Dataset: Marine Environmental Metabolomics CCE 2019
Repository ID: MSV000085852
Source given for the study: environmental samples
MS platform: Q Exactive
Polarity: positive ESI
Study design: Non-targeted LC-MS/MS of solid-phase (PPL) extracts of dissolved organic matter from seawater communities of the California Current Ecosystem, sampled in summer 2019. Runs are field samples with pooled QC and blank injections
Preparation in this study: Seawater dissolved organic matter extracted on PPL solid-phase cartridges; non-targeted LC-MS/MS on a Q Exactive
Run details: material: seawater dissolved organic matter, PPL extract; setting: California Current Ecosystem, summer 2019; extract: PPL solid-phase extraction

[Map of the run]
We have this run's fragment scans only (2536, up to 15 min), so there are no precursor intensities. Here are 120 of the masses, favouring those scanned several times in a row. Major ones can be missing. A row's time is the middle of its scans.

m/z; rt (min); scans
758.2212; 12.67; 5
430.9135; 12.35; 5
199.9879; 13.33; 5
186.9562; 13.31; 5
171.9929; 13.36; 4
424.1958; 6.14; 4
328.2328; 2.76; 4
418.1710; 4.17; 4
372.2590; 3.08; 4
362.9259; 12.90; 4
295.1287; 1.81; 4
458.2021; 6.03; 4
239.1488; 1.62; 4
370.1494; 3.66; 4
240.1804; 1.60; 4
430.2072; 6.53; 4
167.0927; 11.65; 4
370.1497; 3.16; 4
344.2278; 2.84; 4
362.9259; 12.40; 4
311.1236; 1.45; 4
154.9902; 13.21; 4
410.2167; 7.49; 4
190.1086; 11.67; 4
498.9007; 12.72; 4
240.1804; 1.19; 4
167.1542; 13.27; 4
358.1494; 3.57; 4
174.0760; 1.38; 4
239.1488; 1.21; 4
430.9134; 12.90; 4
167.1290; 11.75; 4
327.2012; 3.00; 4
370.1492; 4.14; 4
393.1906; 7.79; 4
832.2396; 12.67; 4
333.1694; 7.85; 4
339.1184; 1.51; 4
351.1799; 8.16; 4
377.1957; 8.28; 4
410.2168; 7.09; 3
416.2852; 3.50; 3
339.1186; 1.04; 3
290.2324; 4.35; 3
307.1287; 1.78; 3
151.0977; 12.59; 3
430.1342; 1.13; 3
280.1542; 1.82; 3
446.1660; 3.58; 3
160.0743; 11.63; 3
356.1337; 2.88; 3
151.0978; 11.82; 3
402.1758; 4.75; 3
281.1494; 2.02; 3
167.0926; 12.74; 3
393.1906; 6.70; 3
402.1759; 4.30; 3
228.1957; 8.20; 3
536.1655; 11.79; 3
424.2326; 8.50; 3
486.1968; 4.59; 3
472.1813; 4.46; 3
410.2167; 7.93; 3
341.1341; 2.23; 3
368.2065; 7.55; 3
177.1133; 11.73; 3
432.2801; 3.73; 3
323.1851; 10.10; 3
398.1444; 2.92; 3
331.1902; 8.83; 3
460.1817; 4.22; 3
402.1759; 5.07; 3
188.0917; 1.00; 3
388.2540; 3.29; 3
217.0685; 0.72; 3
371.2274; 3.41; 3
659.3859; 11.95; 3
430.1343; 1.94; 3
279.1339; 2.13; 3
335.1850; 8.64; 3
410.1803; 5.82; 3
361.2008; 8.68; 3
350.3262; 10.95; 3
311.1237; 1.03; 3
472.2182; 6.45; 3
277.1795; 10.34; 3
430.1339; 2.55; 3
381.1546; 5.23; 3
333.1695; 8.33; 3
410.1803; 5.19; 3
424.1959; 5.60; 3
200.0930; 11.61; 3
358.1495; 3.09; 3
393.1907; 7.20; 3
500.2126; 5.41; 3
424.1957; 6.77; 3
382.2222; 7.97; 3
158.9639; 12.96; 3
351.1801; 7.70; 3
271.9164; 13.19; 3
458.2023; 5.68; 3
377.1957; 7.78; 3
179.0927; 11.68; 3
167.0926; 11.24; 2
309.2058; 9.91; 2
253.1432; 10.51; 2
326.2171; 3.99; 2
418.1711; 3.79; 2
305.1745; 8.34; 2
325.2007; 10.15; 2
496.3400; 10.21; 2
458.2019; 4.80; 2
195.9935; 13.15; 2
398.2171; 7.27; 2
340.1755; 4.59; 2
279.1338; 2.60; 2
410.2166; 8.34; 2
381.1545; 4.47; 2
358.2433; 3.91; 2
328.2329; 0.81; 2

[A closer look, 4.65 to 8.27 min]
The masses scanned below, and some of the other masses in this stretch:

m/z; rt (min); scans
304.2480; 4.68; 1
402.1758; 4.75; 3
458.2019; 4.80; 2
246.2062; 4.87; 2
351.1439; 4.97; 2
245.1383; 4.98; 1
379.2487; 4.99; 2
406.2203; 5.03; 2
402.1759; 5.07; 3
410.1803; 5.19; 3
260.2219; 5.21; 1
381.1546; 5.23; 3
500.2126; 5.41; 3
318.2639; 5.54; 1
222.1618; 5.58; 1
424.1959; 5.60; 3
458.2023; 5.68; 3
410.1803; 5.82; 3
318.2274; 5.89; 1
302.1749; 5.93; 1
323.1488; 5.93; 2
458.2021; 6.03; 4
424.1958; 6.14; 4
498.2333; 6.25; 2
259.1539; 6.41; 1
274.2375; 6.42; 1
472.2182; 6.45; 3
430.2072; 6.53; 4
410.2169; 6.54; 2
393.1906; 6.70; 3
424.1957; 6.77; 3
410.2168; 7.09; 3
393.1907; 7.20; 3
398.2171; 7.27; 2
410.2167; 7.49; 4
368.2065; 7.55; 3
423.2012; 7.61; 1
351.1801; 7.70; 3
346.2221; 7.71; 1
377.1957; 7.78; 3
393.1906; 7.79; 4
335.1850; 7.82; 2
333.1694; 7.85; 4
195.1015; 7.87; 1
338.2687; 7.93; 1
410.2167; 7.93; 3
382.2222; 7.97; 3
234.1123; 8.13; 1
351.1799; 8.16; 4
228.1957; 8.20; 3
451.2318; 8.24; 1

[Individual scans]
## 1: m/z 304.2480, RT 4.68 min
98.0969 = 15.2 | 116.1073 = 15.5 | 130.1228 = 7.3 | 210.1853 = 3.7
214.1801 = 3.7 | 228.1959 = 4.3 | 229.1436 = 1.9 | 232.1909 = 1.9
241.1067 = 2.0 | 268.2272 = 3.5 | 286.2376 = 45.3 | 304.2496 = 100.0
Ion C16H34NO4+, likely [M+H]+ of C16H33NO4; structure open. Estimated probability 0.90.
Chance of each structure for C16H33NO4 [M+H]+:
  CC(O)CN(CCCCCCCCCC(=O)O)CC(C)O (in silico) 0.16
  other 0.84
Peak assignments:
  m/z 98.0969 C6H12N+
  m/z 116.1073 C6H14NO+ (C10H20O3 lost)
  m/z 130.1228 C7H16NO+ (C9H18O3 lost)
  m/z 210.1853 C13H24NO+
  m/z 214.1801 C12H24NO2+ (C4H10O2 lost)
  m/z 228.1959 C13H26NO2+ (C3H8O2 lost)
  m/z 232.1909 C12H26NO3+ (C4H8O lost)
  m/z 268.2272 C16H30NO2+ (2 H2O lost)
  m/z 286.2376 C16H32NO3+ (H2O lost)
  m/z 304.2496 C16H34NO4+ precursor

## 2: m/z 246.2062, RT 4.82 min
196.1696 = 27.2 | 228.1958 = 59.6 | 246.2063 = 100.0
Ion C13H28NO3+, likely [M+H]+ of C13H27NO3; structure open. Estimated probability 0.97. Class: Fatty Acyls.
Peak assignments:
  m/z 196.1696 C12H22NO+
  m/z 228.1958 C13H26NO2+ (H2O lost)
  m/z 246.2063 C13H28NO3+ precursor

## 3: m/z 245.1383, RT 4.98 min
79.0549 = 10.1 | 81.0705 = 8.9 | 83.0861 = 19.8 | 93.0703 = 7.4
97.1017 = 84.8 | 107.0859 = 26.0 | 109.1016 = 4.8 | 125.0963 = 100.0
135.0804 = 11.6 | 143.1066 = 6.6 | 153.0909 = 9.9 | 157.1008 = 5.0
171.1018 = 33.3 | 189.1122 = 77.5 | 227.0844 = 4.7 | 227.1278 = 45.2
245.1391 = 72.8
Composition C12H21O5+; not identified further. Estimated probability 0.99.
Peak assignments:
  m/z 79.0549 C6H7+ (C6H14O5 lost)
  m/z 81.0705 C6H9+ (C6H12O5 lost)
  m/z 83.0861 C6H11+ (C6H10O5 lost)
  m/z 93.0703 C7H9+ (C5H12O5 lost)
  m/z 97.1017 C7H13+ (C5H8O5 lost)
  m/z 107.0859 C8H11+ (C4H10O5 lost)
  m/z 109.1016 C8H13+ (C4H8O5 lost)
  m/z 125.0963 C8H13O+ (C4H8O4 lost)
  m/z 135.0804 C9H11O+
  m/z 143.1066 C8H15O2+ (C4H6O3 lost)
  m/z 153.0909 C9H13O2+ (C3H8O3 lost)
  m/z 171.1018 C9H15O3+ (C3H6O2 lost)
  m/z 189.1122 C9H17O4+ (C3H4O lost)
  m/z 227.1278 C12H19O4+ (H2O lost)
  m/z 245.1391 C12H21O5+ precursor

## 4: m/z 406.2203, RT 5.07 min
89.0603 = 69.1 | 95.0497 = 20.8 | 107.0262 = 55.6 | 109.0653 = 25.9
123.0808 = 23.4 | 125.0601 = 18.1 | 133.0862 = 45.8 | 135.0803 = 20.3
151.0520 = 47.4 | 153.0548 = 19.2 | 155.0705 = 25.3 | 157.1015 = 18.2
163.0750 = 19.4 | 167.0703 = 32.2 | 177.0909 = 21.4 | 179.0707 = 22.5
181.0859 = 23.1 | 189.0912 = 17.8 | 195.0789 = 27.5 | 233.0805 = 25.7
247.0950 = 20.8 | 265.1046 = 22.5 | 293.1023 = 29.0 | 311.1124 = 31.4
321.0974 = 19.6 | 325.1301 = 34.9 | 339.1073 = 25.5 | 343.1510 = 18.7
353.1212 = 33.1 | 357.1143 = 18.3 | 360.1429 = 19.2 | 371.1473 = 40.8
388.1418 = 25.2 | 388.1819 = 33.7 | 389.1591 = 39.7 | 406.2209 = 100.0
Ion C16H37ClNO8+, likely [M+NH4]+ of C16H33ClO8; structure open. Estimated probability 0.91. Class: Organooxygen compounds.
Chance of each structure for C16H33ClO8 [M+NH4]+:
  OCCOCCOCCOCCOCCOCCOCCOCCCl 0.47
  other 0.53
Peak assignments:
  m/z 89.0603 C4H9O2+
  m/z 95.0497 C6H7O+
  m/z 107.0262 C4H8ClO+
  m/z 109.0653 C7H9O+
  m/z 123.0808 C8H11O+
  m/z 125.0601 C7H9O2+
  m/z 133.0862 C6H13O3+
  m/z 135.0803 C9H11O+
  m/z 151.0520 C6H12ClO2+
  m/z 153.0548 C8H9O3+
  m/z 155.0705 C8H11O3+
  m/z 157.1015 C12H13+
  m/z 163.0750 C10H11O2+
  m/z 167.0703 C9H11O3+
  m/z 177.0909 C11H13O2+
  m/z 179.0707 C10H11O3+
  m/z 181.0859 C10H13O3+
  m/z 189.0912 C12H13O2+
  m/z 195.0789 C8H16ClO3+
  m/z 406.2209 C16H37ClNO8+ precursor

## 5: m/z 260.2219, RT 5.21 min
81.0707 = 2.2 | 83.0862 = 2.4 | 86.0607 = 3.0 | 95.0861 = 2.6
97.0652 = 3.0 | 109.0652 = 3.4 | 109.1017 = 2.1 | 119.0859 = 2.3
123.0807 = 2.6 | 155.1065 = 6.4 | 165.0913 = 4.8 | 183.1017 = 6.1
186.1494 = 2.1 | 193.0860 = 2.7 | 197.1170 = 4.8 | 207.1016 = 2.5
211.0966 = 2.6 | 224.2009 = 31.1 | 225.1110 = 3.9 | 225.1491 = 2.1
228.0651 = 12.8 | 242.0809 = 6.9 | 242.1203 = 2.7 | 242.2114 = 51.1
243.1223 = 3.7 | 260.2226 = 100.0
Ion C14H30NO3+, likely [M+H]+ of C14H29NO3; structure open. Estimated probability 0.74.
Chance of each structure for C14H29NO3 [M+H]+:
  2-(hydroxymethyl)-5-nonylpyrrolidine-3,4-diol, CCCCCCCCCC1NC(CO)C(O)C1O 0.11
  2-nonylpiperidine-3,4,5-triol, CCCCCCCCCC1NCC(O)C(O)C1O 0.04
  other 0.85
Peak assignments:
  m/z 81.0707 C6H9+
  m/z 83.0862 C6H11+ (C8H19NO3 lost)
  m/z 86.0607 C4H8NO+ (C10H22O2 lost)
  m/z 95.0861 C7H11+
  m/z 97.0652 C6H9O+
  m/z 109.0652 C7H9O+
  m/z 109.1017 C8H13+
  m/z 119.0859 C9H11+
  m/z 123.0807 C8H11O+
  m/z 186.1494 C10H20NO2+ (C4H10O lost)
  m/z 224.2009 C14H26NO+ (2 H2O lost)
  m/z 242.2114 C14H28NO2+ (H2O lost)
  m/z 260.2226 C14H30NO3+ precursor

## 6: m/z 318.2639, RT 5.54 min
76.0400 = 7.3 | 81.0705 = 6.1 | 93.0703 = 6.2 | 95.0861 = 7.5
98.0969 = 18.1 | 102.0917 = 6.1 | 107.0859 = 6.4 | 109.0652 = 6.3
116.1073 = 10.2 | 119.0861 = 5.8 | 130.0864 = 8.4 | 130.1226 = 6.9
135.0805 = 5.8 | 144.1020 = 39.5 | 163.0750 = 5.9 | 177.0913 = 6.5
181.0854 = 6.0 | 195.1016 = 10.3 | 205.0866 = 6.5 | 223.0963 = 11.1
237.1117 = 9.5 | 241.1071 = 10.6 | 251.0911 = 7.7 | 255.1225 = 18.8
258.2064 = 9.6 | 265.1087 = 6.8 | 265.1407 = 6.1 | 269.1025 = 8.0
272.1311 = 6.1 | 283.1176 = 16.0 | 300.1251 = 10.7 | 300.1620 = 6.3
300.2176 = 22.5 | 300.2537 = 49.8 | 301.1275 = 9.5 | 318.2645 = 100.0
Tentative composition C17H36NO4+. Estimated probability 0.85.
Chance of each structure for C17H35NO4 [M+H]+:
  2-(hydroxymethyl)-2-undecylpiperidine-3,4,5-triol, CCCCCCCCCCCC1(CO)NCC(O)C(O)C1O 0.04
  batzellaside B, CCCCCCCCCC(O)CC1CC(O)C(O)C(CO)N1 0.04
  CCCCCCCCCCCC(O)C1NC(CO)C(O)C1O 0.04
  other 0.88
Peak assignments:
  m/z 76.0400 C2H6NO2+
  m/z 81.0705 C6H9+
  m/z 93.0703 C7H9+
  m/z 95.0861 C7H11+
  m/z 98.0969 C6H12N+
  m/z 102.0917 C5H12NO+
  m/z 107.0859 C8H11+
  m/z 109.0652 C7H9O+
  m/z 116.1073 C6H14NO+
  m/z 119.0861 C9H11+
  m/z 130.0864 C6H12NO2+ (C11H24O2 lost)
  m/z 130.1226 C7H16NO+ (C10H20O3 lost)
  m/z 135.0805 C9H11O+
  m/z 144.1020 C7H14NO2+ (C10H22O2 lost)
  m/z 258.2064 C14H28NO3+ (C3H8O lost)
  m/z 300.2537 C17H34NO3+ (H2O lost)
  m/z 318.2645 C17H36NO4+ precursor

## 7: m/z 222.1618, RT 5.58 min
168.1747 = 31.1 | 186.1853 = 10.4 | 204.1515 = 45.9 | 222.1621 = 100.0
Ion C11H25ClNO+, likely [M+H]+ of C11H24ClNO; structure open. Estimated probability 0.88.
Chance of each structure for C11H24ClNO [M+H]+:
  1-chloro-3-(dibutylamino)propan-2-ol, CCCCN(CCCC)CC(O)CCl 0.16
  1-[5-chloropentyl(ethyl)amino]-2-methylpropan-2-ol, CCN(CCCCCCl)CC(C)(C)O 0.07
  other 0.77
Peak assignments:
  m/z 168.1747 C11H22N+
  m/z 186.1853 C11H24NO+ (HCl lost)
  m/z 204.1515 C11H23ClN+ (H2O lost)
  m/z 222.1621 C11H25ClNO+ precursor

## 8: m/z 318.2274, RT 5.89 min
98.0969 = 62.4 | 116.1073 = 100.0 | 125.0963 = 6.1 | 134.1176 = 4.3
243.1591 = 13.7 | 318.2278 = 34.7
Ion C16H32NO5+, likely [M+H]+ of C16H31NO5; structure open. Estimated probability 0.99.
Peak assignments:
  m/z 98.0969 C6H12N+
  m/z 116.1073 C6H14NO+
  m/z 125.0963 C8H13O+ (C8H19NO4 lost)
  m/z 134.1176 C6H16NO2+ (C10H16O3 lost)
  m/z 243.1591 C13H23O4+ (C3H9NO lost)
  m/z 318.2278 C16H32NO5+ precursor

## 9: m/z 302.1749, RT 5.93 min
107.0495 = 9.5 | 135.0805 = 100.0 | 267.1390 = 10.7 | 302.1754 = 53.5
Composition C18H24NO3+; not identified further. Estimated probability 1.00. Class: Benzene and substituted derivatives.
Peak assignments:
  m/z 107.0495 C7H7O+ (C11H17NO2 lost)
  m/z 135.0805 C9H11O+ (C9H13NO2 lost)
  m/z 267.1390 C18H19O2+ (H2O + NH3 lost)
  m/z 302.1754 C18H24NO3+ precursor

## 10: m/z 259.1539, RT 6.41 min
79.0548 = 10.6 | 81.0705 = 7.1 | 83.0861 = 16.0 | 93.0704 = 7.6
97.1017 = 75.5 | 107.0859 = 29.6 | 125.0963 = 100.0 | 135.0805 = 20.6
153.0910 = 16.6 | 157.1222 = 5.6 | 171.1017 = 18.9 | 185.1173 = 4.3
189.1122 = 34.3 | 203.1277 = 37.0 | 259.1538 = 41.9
Level 3: related to the [M+H]+ ion of Diethyl 2-methyl-3-oxosuccinate, CCOC(=O)C(=O)C(C)C(=O)OCC, with +C4H8 (+56.0626 Da). Likely C13H22O5, observed as [M+H]+. The link is tentative.
Peak assignments:
  m/z 79.0548 C6H7+ (C7H16O5 lost)
  m/z 81.0705 C6H9+ (C7H14O5 lost)
  m/z 83.0861 C6H11+ (C7H12O5 lost)
  m/z 93.0704 C7H9+ (C6H14O5 lost)
  m/z 97.1017 C7H13+ (C6H10O5 lost)
  m/z 107.0859 C8H11+ (C5H12O5 lost)
  m/z 125.0963 C8H13O+ (C5H10O4 lost)
  m/z 135.0805 C9H11O+
  m/z 153.0910 C9H13O2+ (C4H10O3 lost)
  m/z 157.1222 C9H17O2+ (C4H6O3 lost)
  m/z 185.1173 C10H17O3+ (C3H6O2 lost)
  m/z 203.1277 C10H19O4+ (C3H4O lost)
  m/z 259.1538 C13H23O5+ precursor

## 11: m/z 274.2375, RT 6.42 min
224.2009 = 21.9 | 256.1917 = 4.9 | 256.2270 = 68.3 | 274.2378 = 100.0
Ion C15H32NO3+, likely [M+H]+ of C15H31NO3; structure open. Estimated probability 0.94. Class: Fatty Acyls.
Chance of each structure for C15H31NO3 [M+H]+:
  O=C(O)CCCCCCCCCCCNCCCO (in silico) 0.21
  other 0.79
Peak assignments:
  m/z 224.2009 C14H26NO+
  m/z 256.2270 C15H30NO2+ (H2O lost)
  m/z 274.2378 C15H32NO3+ precursor

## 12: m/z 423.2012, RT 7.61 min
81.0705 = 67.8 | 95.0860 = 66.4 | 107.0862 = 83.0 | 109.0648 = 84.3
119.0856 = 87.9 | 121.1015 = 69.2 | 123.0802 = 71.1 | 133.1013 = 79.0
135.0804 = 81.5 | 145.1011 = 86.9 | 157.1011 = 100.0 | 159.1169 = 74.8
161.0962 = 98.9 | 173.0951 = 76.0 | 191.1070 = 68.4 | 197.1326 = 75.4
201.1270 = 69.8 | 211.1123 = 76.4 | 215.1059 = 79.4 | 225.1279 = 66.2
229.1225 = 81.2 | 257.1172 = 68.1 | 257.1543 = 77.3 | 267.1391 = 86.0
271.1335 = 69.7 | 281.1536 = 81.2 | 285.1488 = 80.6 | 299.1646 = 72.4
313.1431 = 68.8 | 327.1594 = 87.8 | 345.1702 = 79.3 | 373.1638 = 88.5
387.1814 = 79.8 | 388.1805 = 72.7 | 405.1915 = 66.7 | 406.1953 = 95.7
Ion C22H31O8+, likely [M+H]+ of C22H30O8; structure open. Estimated probability 0.92.
Peak assignments:
  m/z 81.0705 C6H9+
  m/z 95.0860 C7H11+
  m/z 107.0862 C8H11+
  m/z 109.0648 C7H9O+
  m/z 119.0856 C9H11+
  m/z 121.1015 C9H13+
  m/z 123.0802 C8H11O+
  m/z 133.1013 C10H13+
  m/z 135.0804 C9H11O+
  m/z 145.1011 C11H13+
  m/z 157.1011 C12H13+
  m/z 159.1169 C12H15+
  m/z 161.0962 C11H13O+
  m/z 191.1070 C12H15O2+
  m/z 197.1326 C15H17+
  m/z 201.1270 C14H17O+
  m/z 211.1123 C15H15O+
  m/z 225.1279 C16H17O+ (C6H14O7 lost)
  m/z 229.1225 C15H17O2+ (C7H14O6 lost)
  m/z 257.1172 C16H17O3+ (C6H14O5 lost)
  m/z 257.1543 C17H21O2+ (C5H10O6 lost)
  m/z 271.1335 C17H19O3+ (C5H12O5 lost)
  m/z 281.1536 C19H21O2+
  m/z 285.1488 C18H21O3+ (C4H10O5 lost)
  m/z 299.1646 C19H23O3+ (C3H8O5 lost)
  m/z 327.1594 C20H23O4+
  m/z 345.1702 C20H25O5+ (C2H6O3 lost)
  m/z 387.1814 C22H27O6+ (2 H2O lost)
  m/z 405.1915 C22H29O7+ (H2O lost)

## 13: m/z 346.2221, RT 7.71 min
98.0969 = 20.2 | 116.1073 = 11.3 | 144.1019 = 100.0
Ion C17H32NO6+, likely [M+H]+ of C17H31NO6; structure open. Estimated probability 0.92.
Peak assignments:
  m/z 98.0969 C6H12N+
  m/z 116.1073 C6H14NO+
  m/z 144.1019 C7H14NO2+

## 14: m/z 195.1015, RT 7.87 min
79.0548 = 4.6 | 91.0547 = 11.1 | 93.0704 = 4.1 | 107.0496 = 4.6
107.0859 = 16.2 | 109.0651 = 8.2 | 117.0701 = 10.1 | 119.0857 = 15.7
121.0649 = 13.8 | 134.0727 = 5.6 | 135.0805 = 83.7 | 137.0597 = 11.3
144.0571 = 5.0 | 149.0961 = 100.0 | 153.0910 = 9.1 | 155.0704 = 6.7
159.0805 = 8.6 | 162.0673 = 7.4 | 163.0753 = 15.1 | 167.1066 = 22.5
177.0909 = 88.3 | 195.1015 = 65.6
Composition C11H15O3+; not identified further. Estimated probability 1.00.
Peak assignments:
  m/z 79.0548 C6H7+ (C5H8O3 lost)
  m/z 91.0547 C7H7+ (C4H8O3 lost)
  m/z 93.0704 C7H9+ (C4H6O3 lost)
  m/z 107.0496 C7H7O+ (C4H8O2 lost)
  m/z 107.0859 C8H11+ (C3H4O3 lost)
  m/z 109.0651 C7H9O+ (C4H6O2 lost)
  m/z 117.0701 C9H9+ (C2H6O3 lost)
  m/z 119.0857 C9H11+ (C2H4O3 lost)
  m/z 121.0649 C8H9O+ (C3H6O2 lost)
  m/z 135.0805 C9H11O+ (C2H4O2 lost)
  m/z 137.0597 C8H9O2+ (C3H6O lost)
  m/z 149.0961 C10H13O+ (CH2O2 lost)
  m/z 153.0910 C9H13O2+ (C2H2O lost)
  m/z 155.0704 C8H11O3+ (C3H4 lost)
  m/z 159.0805 C11H11O+ (2 H2O lost)
  m/z 163.0753 C10H11O2+ (CH4O lost)
  m/z 167.1066 C10H15O2+ (CO lost)
  m/z 177.0909 C11H13O2+ (H2O lost)
  m/z 195.1015 C11H15O3+ precursor

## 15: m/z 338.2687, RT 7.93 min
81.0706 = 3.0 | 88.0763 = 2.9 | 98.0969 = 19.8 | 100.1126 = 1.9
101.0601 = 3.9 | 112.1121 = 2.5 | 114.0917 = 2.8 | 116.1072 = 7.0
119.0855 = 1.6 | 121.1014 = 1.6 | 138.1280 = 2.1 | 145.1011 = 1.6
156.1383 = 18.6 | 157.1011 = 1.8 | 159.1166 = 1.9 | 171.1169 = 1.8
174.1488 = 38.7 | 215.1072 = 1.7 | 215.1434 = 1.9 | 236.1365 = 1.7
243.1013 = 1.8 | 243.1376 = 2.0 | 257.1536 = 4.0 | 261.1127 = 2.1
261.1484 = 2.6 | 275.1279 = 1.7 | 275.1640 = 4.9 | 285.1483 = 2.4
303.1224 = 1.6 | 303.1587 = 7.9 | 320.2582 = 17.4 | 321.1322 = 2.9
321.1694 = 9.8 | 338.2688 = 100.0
Ion C20H36NO3+, likely [M+H]+ of C20H35NO3; structure open. Estimated probability 0.85.
Peak assignments:
  m/z 81.0706 C6H9+
  m/z 88.0763 C4H10NO+
  m/z 98.0969 C6H12N+
  m/z 100.1126 C6H14N+
  m/z 101.0601 C5H9O2+
  m/z 112.1121 C7H14N+
  m/z 114.0917 C6H12NO+
  m/z 116.1072 C6H14NO+
  m/z 119.0855 C9H11+
  m/z 121.1014 C9H13+
  m/z 138.1280 C9H16N+
  m/z 145.1011 C11H13+
  m/z 156.1383 C9H18NO+ (C11H18O2 lost)
  m/z 157.1011 C12H13+
  m/z 159.1166 C12H15+
  m/z 171.1169 C13H15+
  m/z 174.1488 C9H20NO2+ (C11H16O lost)
  m/z 320.2582 C20H34NO2+ (H2O lost)
  m/z 338.2688 C20H36NO3+ precursor

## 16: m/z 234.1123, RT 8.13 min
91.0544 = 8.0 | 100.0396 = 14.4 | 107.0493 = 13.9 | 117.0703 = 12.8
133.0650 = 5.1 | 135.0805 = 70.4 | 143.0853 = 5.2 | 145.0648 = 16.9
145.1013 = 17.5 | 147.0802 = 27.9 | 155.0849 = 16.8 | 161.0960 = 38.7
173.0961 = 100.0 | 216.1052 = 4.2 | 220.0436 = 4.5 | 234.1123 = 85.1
Composition C13H16NO3+; not identified further. Estimated probability 1.00.
Peak assignments:
  m/z 91.0544 C7H7+ (C6H9NO3 lost)
  m/z 100.0396 C4H6NO2+ (C9H10O lost)
  m/z 107.0493 C7H7O+ (C6H9NO2 lost)
  m/z 117.0703 C9H9+ (C4H7NO3 lost)
  m/z 133.0650 C9H9O+ (C4H7NO2 lost)
  m/z 135.0805 C9H11O+ (C4H5NO2 lost)
  m/z 143.0853 C11H11+ (C2H5NO3 lost)
  m/z 145.0648 C10H9O+ (C3H7NO2 lost)
  m/z 145.1013 C11H13+ (C2H3NO3 lost)
  m/z 147.0802 C10H11O+ (C3H5NO2 lost)
  m/z 161.0960 C11H13O+ (C2H3NO2 lost)
  m/z 173.0961 C12H13O+ (CH3NO2 lost)
  m/z 234.1123 C13H16NO3+ precursor

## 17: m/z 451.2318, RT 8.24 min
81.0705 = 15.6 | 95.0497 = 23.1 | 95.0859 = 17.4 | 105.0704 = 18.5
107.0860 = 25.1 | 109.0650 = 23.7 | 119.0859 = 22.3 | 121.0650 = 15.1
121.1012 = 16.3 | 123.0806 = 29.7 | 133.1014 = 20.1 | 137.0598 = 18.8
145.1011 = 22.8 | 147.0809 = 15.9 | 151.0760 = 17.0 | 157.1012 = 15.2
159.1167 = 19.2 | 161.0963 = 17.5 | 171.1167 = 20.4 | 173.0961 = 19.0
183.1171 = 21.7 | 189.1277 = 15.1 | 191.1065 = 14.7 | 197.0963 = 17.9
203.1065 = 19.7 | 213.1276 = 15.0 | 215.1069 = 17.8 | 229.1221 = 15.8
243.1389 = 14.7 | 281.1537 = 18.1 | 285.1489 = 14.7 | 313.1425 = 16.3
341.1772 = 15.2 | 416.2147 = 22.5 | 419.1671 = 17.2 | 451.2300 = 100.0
Ion C22H36NaO8+, likely [M+Na]+ of C22H36O8; structure open. Another ion of the same compound would help confirm this. Estimated probability 0.72.
Peak assignments:
  m/z 81.0705 C6H9+
  m/z 95.0497 C6H7O+
  m/z 95.0859 C7H11+
  m/z 105.0704 C8H9+
  m/z 107.0860 C8H11+
  m/z 109.0650 C7H9O+
  m/z 119.0859 C9H11+
  m/z 121.0650 C8H9O+
  m/z 121.1012 C9H13+
  m/z 123.0806 C8H11O+
  m/z 133.1014 C10H13+
  m/z 137.0598 C8H9O2+
  m/z 145.1011 C11H13+
  m/z 147.0809 C10H11O+
  m/z 151.0760 C9H11O2+
  m/z 157.1012 C12H13+
  m/z 159.1167 C12H15+
  m/z 161.0963 C11H13O+
  m/z 171.1167 C13H15+
  m/z 173.0961 C12H13O+
  m/z 183.1171 C14H15+
  m/z 189.1277 C13H17O+
  m/z 191.1065 C12H15O2+
  m/z 197.0963 C14H13O+
  m/z 203.1065 C13H15O2+
  m/z 213.1276 C15H17O+
  m/z 215.1069 C14H15O2+
  m/z 229.1221 C15H17O2+
  m/z 243.1389 C16H19O2+
  m/z 281.1537 C19H21O2+
  m/z 451.2300 C22H36NaO8+ precursor

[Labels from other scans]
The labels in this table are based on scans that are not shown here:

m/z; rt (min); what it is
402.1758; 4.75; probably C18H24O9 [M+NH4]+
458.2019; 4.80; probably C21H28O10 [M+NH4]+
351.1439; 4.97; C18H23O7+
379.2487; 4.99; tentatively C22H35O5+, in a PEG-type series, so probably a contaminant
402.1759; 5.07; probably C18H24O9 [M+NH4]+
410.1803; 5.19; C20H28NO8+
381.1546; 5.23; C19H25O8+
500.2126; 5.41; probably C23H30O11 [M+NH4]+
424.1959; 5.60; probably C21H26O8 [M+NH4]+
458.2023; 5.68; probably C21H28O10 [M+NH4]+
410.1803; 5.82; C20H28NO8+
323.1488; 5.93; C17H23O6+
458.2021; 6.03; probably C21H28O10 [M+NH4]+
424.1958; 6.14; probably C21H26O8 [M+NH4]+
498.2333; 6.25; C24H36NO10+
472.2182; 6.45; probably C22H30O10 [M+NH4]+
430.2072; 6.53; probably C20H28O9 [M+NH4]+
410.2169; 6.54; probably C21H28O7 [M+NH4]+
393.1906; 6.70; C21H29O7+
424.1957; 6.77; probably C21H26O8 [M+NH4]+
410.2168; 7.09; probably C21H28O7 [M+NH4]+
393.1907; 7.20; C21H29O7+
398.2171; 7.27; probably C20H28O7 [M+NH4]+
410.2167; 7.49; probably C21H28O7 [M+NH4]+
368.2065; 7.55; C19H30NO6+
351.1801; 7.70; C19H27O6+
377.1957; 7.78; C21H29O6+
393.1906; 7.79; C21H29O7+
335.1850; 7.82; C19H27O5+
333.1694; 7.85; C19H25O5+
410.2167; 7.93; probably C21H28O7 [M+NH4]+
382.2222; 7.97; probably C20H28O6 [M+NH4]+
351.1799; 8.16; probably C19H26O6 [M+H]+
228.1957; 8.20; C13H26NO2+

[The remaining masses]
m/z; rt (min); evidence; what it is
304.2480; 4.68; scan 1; probably C16H33NO4 [M+H]+
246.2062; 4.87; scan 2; probably C13H27NO3 [M+H]+
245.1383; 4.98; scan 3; C12H21O5+
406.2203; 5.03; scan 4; probably C16H33ClO8 [M+NH4]+, in a PEG-type series, so probably a contaminant
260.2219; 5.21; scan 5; probably C14H29NO3 [M+H]+
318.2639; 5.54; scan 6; tentatively C17H36NO4+
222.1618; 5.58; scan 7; probably C11H24ClNO [M+H]+
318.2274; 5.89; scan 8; probably C16H31NO5 [M+H]+
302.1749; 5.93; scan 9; C18H24NO3+
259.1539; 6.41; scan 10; probably C13H22O5 [M+H]+
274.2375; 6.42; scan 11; probably C15H31NO3 [M+H]+
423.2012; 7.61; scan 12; probably C22H30O8 [M+H]+
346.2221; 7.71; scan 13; probably C17H31NO6 [M+H]+
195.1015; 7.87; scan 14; C11H15O3+
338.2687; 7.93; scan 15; probably C20H35NO3 [M+H]+
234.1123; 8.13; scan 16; C13H16NO3+
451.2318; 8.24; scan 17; probably C22H36O8 [M+Na]+